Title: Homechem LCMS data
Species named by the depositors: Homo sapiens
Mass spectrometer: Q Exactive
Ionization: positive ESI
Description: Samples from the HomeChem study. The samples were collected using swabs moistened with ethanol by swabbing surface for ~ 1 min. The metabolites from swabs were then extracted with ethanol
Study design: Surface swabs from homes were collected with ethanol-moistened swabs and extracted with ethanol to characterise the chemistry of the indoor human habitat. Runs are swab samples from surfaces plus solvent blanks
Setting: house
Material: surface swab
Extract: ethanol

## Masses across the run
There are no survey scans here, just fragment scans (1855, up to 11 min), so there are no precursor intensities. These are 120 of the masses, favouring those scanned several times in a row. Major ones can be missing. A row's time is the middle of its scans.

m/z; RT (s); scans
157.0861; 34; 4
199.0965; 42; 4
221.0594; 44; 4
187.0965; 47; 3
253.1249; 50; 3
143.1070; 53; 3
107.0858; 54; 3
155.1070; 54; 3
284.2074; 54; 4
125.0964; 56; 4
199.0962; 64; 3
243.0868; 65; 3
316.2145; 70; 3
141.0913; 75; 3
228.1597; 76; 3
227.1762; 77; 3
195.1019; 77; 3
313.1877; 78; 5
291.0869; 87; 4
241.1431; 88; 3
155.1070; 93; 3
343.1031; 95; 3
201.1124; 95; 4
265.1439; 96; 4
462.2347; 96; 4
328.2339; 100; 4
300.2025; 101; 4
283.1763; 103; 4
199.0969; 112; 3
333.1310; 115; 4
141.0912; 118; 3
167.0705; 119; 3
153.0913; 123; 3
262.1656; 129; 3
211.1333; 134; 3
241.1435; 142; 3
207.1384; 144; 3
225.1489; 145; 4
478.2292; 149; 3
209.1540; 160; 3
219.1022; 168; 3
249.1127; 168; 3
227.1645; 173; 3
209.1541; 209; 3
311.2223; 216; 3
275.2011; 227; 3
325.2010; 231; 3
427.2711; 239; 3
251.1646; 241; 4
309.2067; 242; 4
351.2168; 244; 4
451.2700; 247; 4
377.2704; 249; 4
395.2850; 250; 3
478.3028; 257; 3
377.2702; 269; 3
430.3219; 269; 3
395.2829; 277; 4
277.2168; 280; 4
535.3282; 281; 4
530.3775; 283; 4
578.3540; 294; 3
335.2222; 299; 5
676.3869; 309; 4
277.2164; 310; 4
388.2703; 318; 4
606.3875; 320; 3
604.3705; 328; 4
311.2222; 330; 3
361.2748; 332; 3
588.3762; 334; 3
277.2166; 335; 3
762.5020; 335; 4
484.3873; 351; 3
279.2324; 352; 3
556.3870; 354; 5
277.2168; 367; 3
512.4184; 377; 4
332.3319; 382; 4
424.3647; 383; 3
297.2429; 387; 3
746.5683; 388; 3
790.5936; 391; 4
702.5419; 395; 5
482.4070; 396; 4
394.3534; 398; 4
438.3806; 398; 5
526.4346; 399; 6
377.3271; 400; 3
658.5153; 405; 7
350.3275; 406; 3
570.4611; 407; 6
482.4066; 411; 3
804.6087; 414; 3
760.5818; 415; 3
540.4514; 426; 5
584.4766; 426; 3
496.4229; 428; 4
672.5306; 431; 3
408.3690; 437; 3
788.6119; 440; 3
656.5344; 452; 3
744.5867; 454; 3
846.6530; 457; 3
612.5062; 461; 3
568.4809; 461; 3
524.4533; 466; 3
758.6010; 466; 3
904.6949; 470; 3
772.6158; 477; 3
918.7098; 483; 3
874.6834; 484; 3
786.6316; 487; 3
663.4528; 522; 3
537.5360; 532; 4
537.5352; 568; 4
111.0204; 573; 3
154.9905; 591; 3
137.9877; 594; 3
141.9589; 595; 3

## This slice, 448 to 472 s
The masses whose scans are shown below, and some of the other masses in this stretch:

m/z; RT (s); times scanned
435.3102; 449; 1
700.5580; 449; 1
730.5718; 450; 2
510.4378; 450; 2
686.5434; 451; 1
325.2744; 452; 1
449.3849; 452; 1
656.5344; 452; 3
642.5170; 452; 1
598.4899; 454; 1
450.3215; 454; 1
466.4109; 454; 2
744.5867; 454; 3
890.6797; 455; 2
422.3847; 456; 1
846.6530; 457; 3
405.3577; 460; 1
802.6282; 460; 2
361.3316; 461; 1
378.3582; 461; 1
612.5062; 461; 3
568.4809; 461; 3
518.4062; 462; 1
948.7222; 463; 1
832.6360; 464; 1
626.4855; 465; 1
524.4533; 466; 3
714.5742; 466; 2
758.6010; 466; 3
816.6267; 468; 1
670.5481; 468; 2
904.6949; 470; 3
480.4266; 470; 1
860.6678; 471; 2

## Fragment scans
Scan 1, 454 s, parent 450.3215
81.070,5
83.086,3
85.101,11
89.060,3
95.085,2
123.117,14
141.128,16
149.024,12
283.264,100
C26H44NO5+; most likely C26H40O5 as [M+NH4]+. No structure assigned. (p = 0.81). Class: Benzene and substituted derivatives. This scan alone may not settle the call.
Peak assignments: 81.070 C6H9+; 85.101 C6H13+; 123.117 C9H15+; 141.128 C9H17O+; 149.024 C8H5O3+; 283.264 C18H35O2+

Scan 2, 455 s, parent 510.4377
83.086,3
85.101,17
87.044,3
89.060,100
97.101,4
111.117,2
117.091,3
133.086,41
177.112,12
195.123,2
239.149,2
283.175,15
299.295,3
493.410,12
[M+NH4]+ of C27H56O7; a weak lead is CCCCCCCCCCCCCCCOCCOCCOCCOCCOCCOCCO or something close to it. (p = 0.51). Class: Organooxygen compounds.
Peak assignments: 85.101 C6H13+; 97.101 C7H13+; 283.175 C12H27O7+; 493.410 C27H57O7+

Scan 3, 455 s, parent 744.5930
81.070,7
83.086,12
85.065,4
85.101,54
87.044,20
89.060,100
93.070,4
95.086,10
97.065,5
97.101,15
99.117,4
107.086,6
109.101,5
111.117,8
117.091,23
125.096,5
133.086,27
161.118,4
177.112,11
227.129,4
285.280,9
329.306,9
Low-mass fragments fit 133.086 C6H13O3+, 125.096 C8H13O+, 117.091 C6H13O2+, 111.117 C8H15+, 107.086 C8H11+, 97.101 C7H13+, 95.086 C7H11+, 89.060 C4H9O2+, 87.044 C4H7O2+, 85.101 C6H13+, 83.086 C6H11+, 81.070 C6H9+.

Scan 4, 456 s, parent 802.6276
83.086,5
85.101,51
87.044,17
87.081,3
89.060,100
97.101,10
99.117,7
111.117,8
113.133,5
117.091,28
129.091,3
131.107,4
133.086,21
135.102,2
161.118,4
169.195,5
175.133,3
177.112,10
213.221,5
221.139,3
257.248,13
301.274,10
[M+NH4]+ of C41H84O13; a weak lead is CCCCCCCCCCCCCCCCCOCCOCCOCCOCCOCCOCCOCCOCCOCCOCCOCCOCCO or something close to it. (p = 0.52). Class: Organooxygen compounds.
Peak assignments: 83.086 C6H11+; 85.101 C6H13+; 87.044 C4H7O2+; 89.060 C4H9O2+; 97.101 C7H13+; 99.117 C7H15+; 111.117 C8H15+; 113.133 C8H17+; 117.091 C6H13O2+; 131.107 C7H15O2+; 133.086 C6H13O3+; 169.195 C12H25+; 177.112 C8H17O4+; 213.221 C14H29O+; 257.248 C16H33O2+; 301.274 C18H37O3+

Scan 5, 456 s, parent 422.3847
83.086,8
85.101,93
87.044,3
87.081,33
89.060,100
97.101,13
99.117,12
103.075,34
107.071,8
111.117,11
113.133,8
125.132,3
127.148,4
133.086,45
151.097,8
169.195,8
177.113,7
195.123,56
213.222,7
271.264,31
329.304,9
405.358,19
[M+NH4]+ of C23H48O5; a weak lead is 2-[2-[2-(2-pentadecoxyethoxy)ethoxy]ethoxy]ethanol, CCCCCCCCCCCCCCCOCCOCCOCCOCCO or something close to it. (p = 0.52). Class: Organooxygen compounds.
Peak assignments: 83.086 C6H11+; 85.101 C6H13+; 87.081 C5H11O+; 97.101 C7H13+; 99.117 C7H15+; 103.075 C5H11O2+; 107.071 C4H11O3+; 111.117 C8H15+; 113.133 C8H17+; 127.148 C9H19+; 151.097 C6H15O4+; 169.195 C12H25+; 195.123 C8H19O5+; 213.222 C14H29O+; 329.304 C20H41O3+; 405.358 C23H49O5+

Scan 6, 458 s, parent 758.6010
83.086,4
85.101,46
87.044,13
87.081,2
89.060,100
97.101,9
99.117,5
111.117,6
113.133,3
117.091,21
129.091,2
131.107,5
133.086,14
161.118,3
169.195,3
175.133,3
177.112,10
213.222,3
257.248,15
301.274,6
[M+NH4]+ of C39H80O12; a weak lead is CCCCCCCCCCCCCCCCCOCCOCCOCCOCCOCCOCCOCCOCCOCCOCCOCCO or something close to it. (p = 0.52). Class: Organooxygen compounds.
Peak assignments: 83.086 C6H11+; 85.101 C6H13+; 87.044 C4H7O2+; 89.060 C4H9O2+; 97.101 C7H13+; 99.117 C7H15+; 111.117 C8H15+; 117.091 C6H13O2+; 131.107 C7H15O2+; 133.086 C6H13O3+; 177.112 C8H17O4+; 257.248 C16H33O2+; 301.274 C18H37O3+

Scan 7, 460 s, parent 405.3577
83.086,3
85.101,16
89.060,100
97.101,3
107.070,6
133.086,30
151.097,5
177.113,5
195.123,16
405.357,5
Elutes with scan 5, and the two masses fit one molecule, C23H48O5, as [M+NH4]+ there and [M+H]+ here. [M+H]+ of C23H48O5; a weak lead is 2-[2-[2-(2-pentadecoxyethoxy)ethoxy]ethoxy]ethanol, CCCCCCCCCCCCCCCOCCOCCOCCOCCO or something close to it. (p = 0.70). Class: Organooxygen compounds.
Peak assignments: 85.101 C6H13+; 107.070 C4H11O3+; 151.097 C6H15O4+; 195.123 C8H19O5+; 405.357 precursor

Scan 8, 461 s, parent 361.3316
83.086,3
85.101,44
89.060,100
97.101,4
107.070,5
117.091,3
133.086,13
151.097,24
Likely 2-[2-(2-pentadecoxyethoxy)ethoxy]ethanol, CCCCCCCCCCCCCCCOCCOCCOCCO or a close isomer (C21H44O4, [M+H]+). (p = 0.74).
Peak assignments: 85.101 C6H13+; 107.070 C4H11O3+; 151.097 C6H15O4+

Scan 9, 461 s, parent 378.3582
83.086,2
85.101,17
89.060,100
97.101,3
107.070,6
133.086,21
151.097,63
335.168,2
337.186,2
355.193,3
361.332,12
Elutes with scan 8, and the two masses fit one molecule, C21H44O4, as [M+H]+ there and [M+NH4]+ here. [M+NH4]+ of C21H44O4; a weak lead is 2-[2-(2-pentadecoxyethoxy)ethoxy]ethanol, CCCCCCCCCCCCCCCOCCOCCOCCO or something close to it. (p = 0.66). Class: Organooxygen compounds.
Peak assignments: 85.101 C6H13+; 107.070 C4H11O3+; 151.097 C6H15O4+; 361.332 C21H45O4+

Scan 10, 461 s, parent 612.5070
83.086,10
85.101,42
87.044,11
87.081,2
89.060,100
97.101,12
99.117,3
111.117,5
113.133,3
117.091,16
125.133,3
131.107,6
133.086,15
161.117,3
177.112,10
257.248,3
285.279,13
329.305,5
[M+NH4]+ of C32H66O9; a weak lead is CCCCCCCCCCCCCCCCOCCOCCOCCOCCOCCOCCOCCOCCO or something close to it. (p = 0.52).
Peak assignments: 83.086 C6H11+; 85.101 C6H13+; 87.044 C4H7O2+; 97.101 C7H13+; 111.117 C8H15+; 117.091 C6H13O2+; 131.107 C7H15O2+; 285.279 C18H37O2+; 329.305 C20H41O3+

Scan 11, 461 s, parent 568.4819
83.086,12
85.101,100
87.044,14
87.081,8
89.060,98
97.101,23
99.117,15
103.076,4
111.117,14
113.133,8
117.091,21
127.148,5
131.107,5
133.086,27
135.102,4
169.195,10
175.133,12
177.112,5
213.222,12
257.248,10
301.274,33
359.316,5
[M+NH4]+ of C30H62O8; a weak lead is CCCCCCCCCCCCOCC(C)OCC(C)OCC(C)OCC(C)OCCOCCOCCO or something close to it. (p = 0.52). Class: Organooxygen compounds.
Peak assignments: 83.086 C6H11+; 85.101 C6H13+; 87.044 C4H7O2+; 87.081 C5H11O+; 97.101 C7H13+; 99.117 C7H15+; 103.076 C5H11O2+; 111.117 C8H15+; 113.133 C8H17+; 117.091 C6H13O2+; 127.148 C9H19+; 131.107 C7H15O2+; 169.195 C12H25+; 175.133 C9H19O3+; 213.222 C14H29O+; 257.248 C16H33O2+; 301.274 C18H37O3+

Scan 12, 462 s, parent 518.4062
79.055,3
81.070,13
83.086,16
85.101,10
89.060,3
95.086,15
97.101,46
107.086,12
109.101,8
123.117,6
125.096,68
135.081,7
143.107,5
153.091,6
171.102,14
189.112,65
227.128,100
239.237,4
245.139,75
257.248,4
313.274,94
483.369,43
Ion formula probably C28H56NO7+.
Peak assignments: 81.070 C6H9+; 83.086 C6H11+; 85.101 C6H13+; 95.086 C7H11+; 97.101 C7H13+; 107.086 C8H11+; 109.101 C8H13+; 123.117 C9H15+; 125.096 C8H13O+; 135.081 C9H11O+; 143.107 C8H15O2+; 153.091 C9H13O2+; 171.102 C9H15O3+; 189.112 C9H17O4+; 227.128 C12H19O4+; 245.139 C12H21O5+; 257.248 C16H33O2+; 313.274 C19H37O3+; 483.369 C28H51O6+

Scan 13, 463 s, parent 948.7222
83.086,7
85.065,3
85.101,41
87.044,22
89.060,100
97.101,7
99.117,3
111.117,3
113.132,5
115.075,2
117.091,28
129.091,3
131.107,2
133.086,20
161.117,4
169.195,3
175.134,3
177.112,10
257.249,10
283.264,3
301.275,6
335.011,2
C48H102NO16+; most likely C48H98O16 as [M+NH4]+. No structure assigned. (p = 0.86).
Structure candidates for C48H98O16 [M+NH4]+, most likely first: CCCCCCCCCCCCCCCCCCOCCOCCOCCOCCOCCOCCOCCOCCOCCOCCOCCOCCOCCOCCOCCO 0.48; none of these 0.52
Peak assignments: 83.086 C6H11+; 85.101 C6H13+; 87.044 C4H7O2+; 89.060 C4H9O2+; 97.101 C7H13+; 113.132 C8H17+; 117.091 C6H13O2+; 133.086 C6H13O3+; 161.117 C8H17O3+; 177.112 C8H17O4+; 257.249 C16H33O2+; 301.275 C18H37O3+

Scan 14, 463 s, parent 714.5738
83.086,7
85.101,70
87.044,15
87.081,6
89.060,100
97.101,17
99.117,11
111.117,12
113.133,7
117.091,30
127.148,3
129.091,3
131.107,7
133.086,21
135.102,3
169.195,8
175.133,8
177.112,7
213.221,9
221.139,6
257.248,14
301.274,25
[M+NH4]+ of C37H76O11; a weak lead is CCCCCCCCCCCCCCCCCOCCOCCOCCOCCOCCOCCOCCOCCOCCOCCO or something close to it. (p = 0.52).
Peak assignments: 83.086 C6H11+; 85.101 C6H13+; 87.044 C4H7O2+; 87.081 C5H11O+; 97.101 C7H13+; 99.117 C7H15+; 111.117 C8H15+; 113.133 C8H17+; 117.091 C6H13O2+; 131.107 C7H15O2+; 169.195 C12H25+; 175.133 C9H19O3+; 213.221 C14H29O+; 257.248 C16H33O2+; 301.274 C18H37O3+

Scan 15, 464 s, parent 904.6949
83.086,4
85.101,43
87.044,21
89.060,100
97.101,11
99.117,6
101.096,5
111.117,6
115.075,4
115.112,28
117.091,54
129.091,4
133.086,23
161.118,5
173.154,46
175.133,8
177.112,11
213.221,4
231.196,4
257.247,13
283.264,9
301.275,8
C46H98NO15+; most likely C46H94O15 as [M+NH4]+. No structure assigned. (p = 0.75).
Peak assignments: 83.086 C6H11+; 85.101 C6H13+; 87.044 C4H7O2+; 89.060 C4H9O2+; 97.101 C7H13+; 99.117 C7H15+; 101.096 C6H13O+; 111.117 C8H15+; 115.075 C6H11O2+; 115.112 C7H15O+; 117.091 C6H13O2+; 129.091 C7H13O2+; 133.086 C6H13O3+; 161.118 C8H17O3+; 173.154 C10H21O2+; 175.133 C9H19O3+; 177.112 C8H17O4+; 231.196 C13H27O3+; 257.247 C16H33O2+; 283.264 C18H35O2+; 301.275 C18H37O3+

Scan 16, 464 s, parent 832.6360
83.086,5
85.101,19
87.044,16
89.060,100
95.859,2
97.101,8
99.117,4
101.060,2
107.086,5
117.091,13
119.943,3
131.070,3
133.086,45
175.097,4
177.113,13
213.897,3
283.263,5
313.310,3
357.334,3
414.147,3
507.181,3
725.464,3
[M+NH4]+ of C42H86O14; a weak lead is CCCCCCCCCCCCCCCCOCCOCCOCCOCCOCCOCCOCCOCCOCCOCCOCCOCCOCCO or something close to it. (p = 0.51).
Peak assignments: 83.086 C6H11+; 85.101 C6H13+; 87.044 C4H7O2+; 89.060 C4H9O2+; 97.101 C7H13+; 107.086 C8H11+; 117.091 C6H13O2+; 133.086 C6H13O3+; 175.097 C8H15O4+; 177.113 C8H17O4+; 283.263 C18H35O2+

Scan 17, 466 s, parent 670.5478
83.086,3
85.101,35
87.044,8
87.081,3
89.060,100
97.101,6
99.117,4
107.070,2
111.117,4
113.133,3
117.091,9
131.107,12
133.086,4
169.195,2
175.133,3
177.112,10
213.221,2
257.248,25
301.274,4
[M+NH4]+ of C35H72O10; a weak lead is CCCCCCCCCCCCCCOCC(C)OCC(C)OCC(C)OCCOCCOCCOCCOCCOCCO or something close to it. (p = 0.52).
Peak assignments: 85.101 C6H13+; 87.044 C4H7O2+; 97.101 C7H13+; 111.117 C8H15+; 117.091 C6H13O2+; 131.107 C7H15O2+; 257.248 C16H33O2+; 301.274 C18H37O3+

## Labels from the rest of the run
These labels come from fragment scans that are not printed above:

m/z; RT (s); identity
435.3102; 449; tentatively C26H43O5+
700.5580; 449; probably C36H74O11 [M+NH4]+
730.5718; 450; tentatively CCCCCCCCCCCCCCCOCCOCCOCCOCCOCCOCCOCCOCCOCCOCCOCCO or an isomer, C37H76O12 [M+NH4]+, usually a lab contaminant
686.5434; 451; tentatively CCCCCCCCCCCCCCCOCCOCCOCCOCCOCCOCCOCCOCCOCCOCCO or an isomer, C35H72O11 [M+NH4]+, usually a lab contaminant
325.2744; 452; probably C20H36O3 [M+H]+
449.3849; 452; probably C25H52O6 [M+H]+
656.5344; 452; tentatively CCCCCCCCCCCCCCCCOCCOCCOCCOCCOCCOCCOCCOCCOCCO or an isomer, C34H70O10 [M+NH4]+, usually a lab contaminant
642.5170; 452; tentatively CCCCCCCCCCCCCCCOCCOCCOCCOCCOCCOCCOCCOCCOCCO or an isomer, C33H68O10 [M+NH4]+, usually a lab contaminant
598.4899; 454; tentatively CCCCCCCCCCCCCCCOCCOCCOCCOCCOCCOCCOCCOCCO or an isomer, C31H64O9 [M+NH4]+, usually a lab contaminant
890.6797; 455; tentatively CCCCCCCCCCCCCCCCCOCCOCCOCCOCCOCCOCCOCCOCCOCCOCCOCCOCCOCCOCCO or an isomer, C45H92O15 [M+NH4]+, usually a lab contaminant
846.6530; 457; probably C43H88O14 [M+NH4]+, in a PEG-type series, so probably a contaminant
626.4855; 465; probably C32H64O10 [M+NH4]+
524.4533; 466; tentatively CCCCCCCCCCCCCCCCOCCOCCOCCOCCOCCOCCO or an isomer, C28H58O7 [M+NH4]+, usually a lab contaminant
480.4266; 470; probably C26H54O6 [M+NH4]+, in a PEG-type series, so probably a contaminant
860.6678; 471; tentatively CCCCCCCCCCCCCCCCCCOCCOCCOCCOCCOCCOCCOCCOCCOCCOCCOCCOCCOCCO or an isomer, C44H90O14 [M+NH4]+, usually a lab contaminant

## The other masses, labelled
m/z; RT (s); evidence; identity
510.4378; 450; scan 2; tentatively CCCCCCCCCCCCCCCOCCOCCOCCOCCOCCOCCO or an isomer, C27H56O7 [M+NH4]+, usually a lab contaminant
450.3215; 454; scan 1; probably C26H40O5 [M+NH4]+
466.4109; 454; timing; probably [M+NH4]+ of the molecule that gives 449.3849 (C25H52O6)
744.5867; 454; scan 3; no label
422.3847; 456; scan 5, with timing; probably [M+NH4]+ of the molecule that gives 405.3577 (C23H48O5), usually a lab contaminant
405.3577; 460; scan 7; tentatively 2-[2-[2-(2-pentadecoxyethoxy)ethoxy]ethoxy]ethanol or an isomer, C23H48O5 [M+H]+, usually a lab contaminant
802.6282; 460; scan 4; tentatively CCCCCCCCCCCCCCCCCOCCOCCOCCOCCOCCOCCOCCOCCOCCOCCOCCOCCO or an isomer, C41H84O13 [M+NH4]+, usually a lab contaminant
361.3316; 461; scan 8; likely 2-[2-(2-pentadecoxyethoxy)ethoxy]ethanol or an isomer, C21H44O4 [M+H]+, usually a lab contaminant
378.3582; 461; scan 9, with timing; probably [M+NH4]+ of the molecule that gives 361.3316 (likely 2-[2-(2-pentadecoxyethoxy)ethoxy]ethanol or an isomer), usually a lab contaminant
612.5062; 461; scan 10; tentatively CCCCCCCCCCCCCCCCOCCOCCOCCOCCOCCOCCOCCOCCO or an isomer, C32H66O9 [M+NH4]+, usually a lab contaminant
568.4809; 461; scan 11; tentatively CCCCCCCCCCCCOCC(C)OCC(C)OCC(C)OCC(C)OCCOCCOCCO or an isomer, C30H62O8 [M+NH4]+, usually a lab contaminant
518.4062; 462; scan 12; tentatively C28H56NO7+
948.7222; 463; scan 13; probably C48H98O16 [M+NH4]+, in a PEG-type series, so probably a contaminant
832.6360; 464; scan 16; tentatively CCCCCCCCCCCCCCCCOCCOCCOCCOCCOCCOCCOCCOCCOCCOCCOCCOCCOCCO or an isomer, C42H86O14 [M+NH4]+, usually a lab contaminant
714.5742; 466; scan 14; tentatively CCCCCCCCCCCCCCCCCOCCOCCOCCOCCOCCOCCOCCOCCOCCOCCO or an isomer, C37H76O11 [M+NH4]+, usually a lab contaminant
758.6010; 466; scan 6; tentatively CCCCCCCCCCCCCCCCCOCCOCCOCCOCCOCCOCCOCCOCCOCCOCCOCCO or an isomer, C39H80O12 [M+NH4]+, usually a lab contaminant
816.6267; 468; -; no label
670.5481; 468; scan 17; tentatively CCCCCCCCCCCCCCOCC(C)OCC(C)OCC(C)OCCOCCOCCOCCOCCOCCO or an isomer, C35H72O10 [M+NH4]+, usually a lab contaminant
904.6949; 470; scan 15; probably C46H94O15 [M+NH4]+, in a PEG-type series, so probably a contaminant

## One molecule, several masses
- At 452 s, 2 masses probably come from one molecule, C25H52O6: 449.3849 [M+H]+ and 466.4109 [M+NH4]+.
- At 460 s, 2 masses probably come from one molecule, tentatively 2-[2-[2-(2-pentadecoxyethoxy)ethoxy]ethoxy]ethanol or an isomer (C23H48O5), usually a lab contaminant: 405.3577 [M+H]+ and 422.3847 [M+NH4]+.
- At 461 s, 2 masses probably come from one molecule, likely 2-[2-(2-pentadecoxyethoxy)ethoxy]ethanol or an isomer (C21H44O4), usually a lab contaminant: 361.3316 [M+H]+ and 378.3582 [M+NH4]+.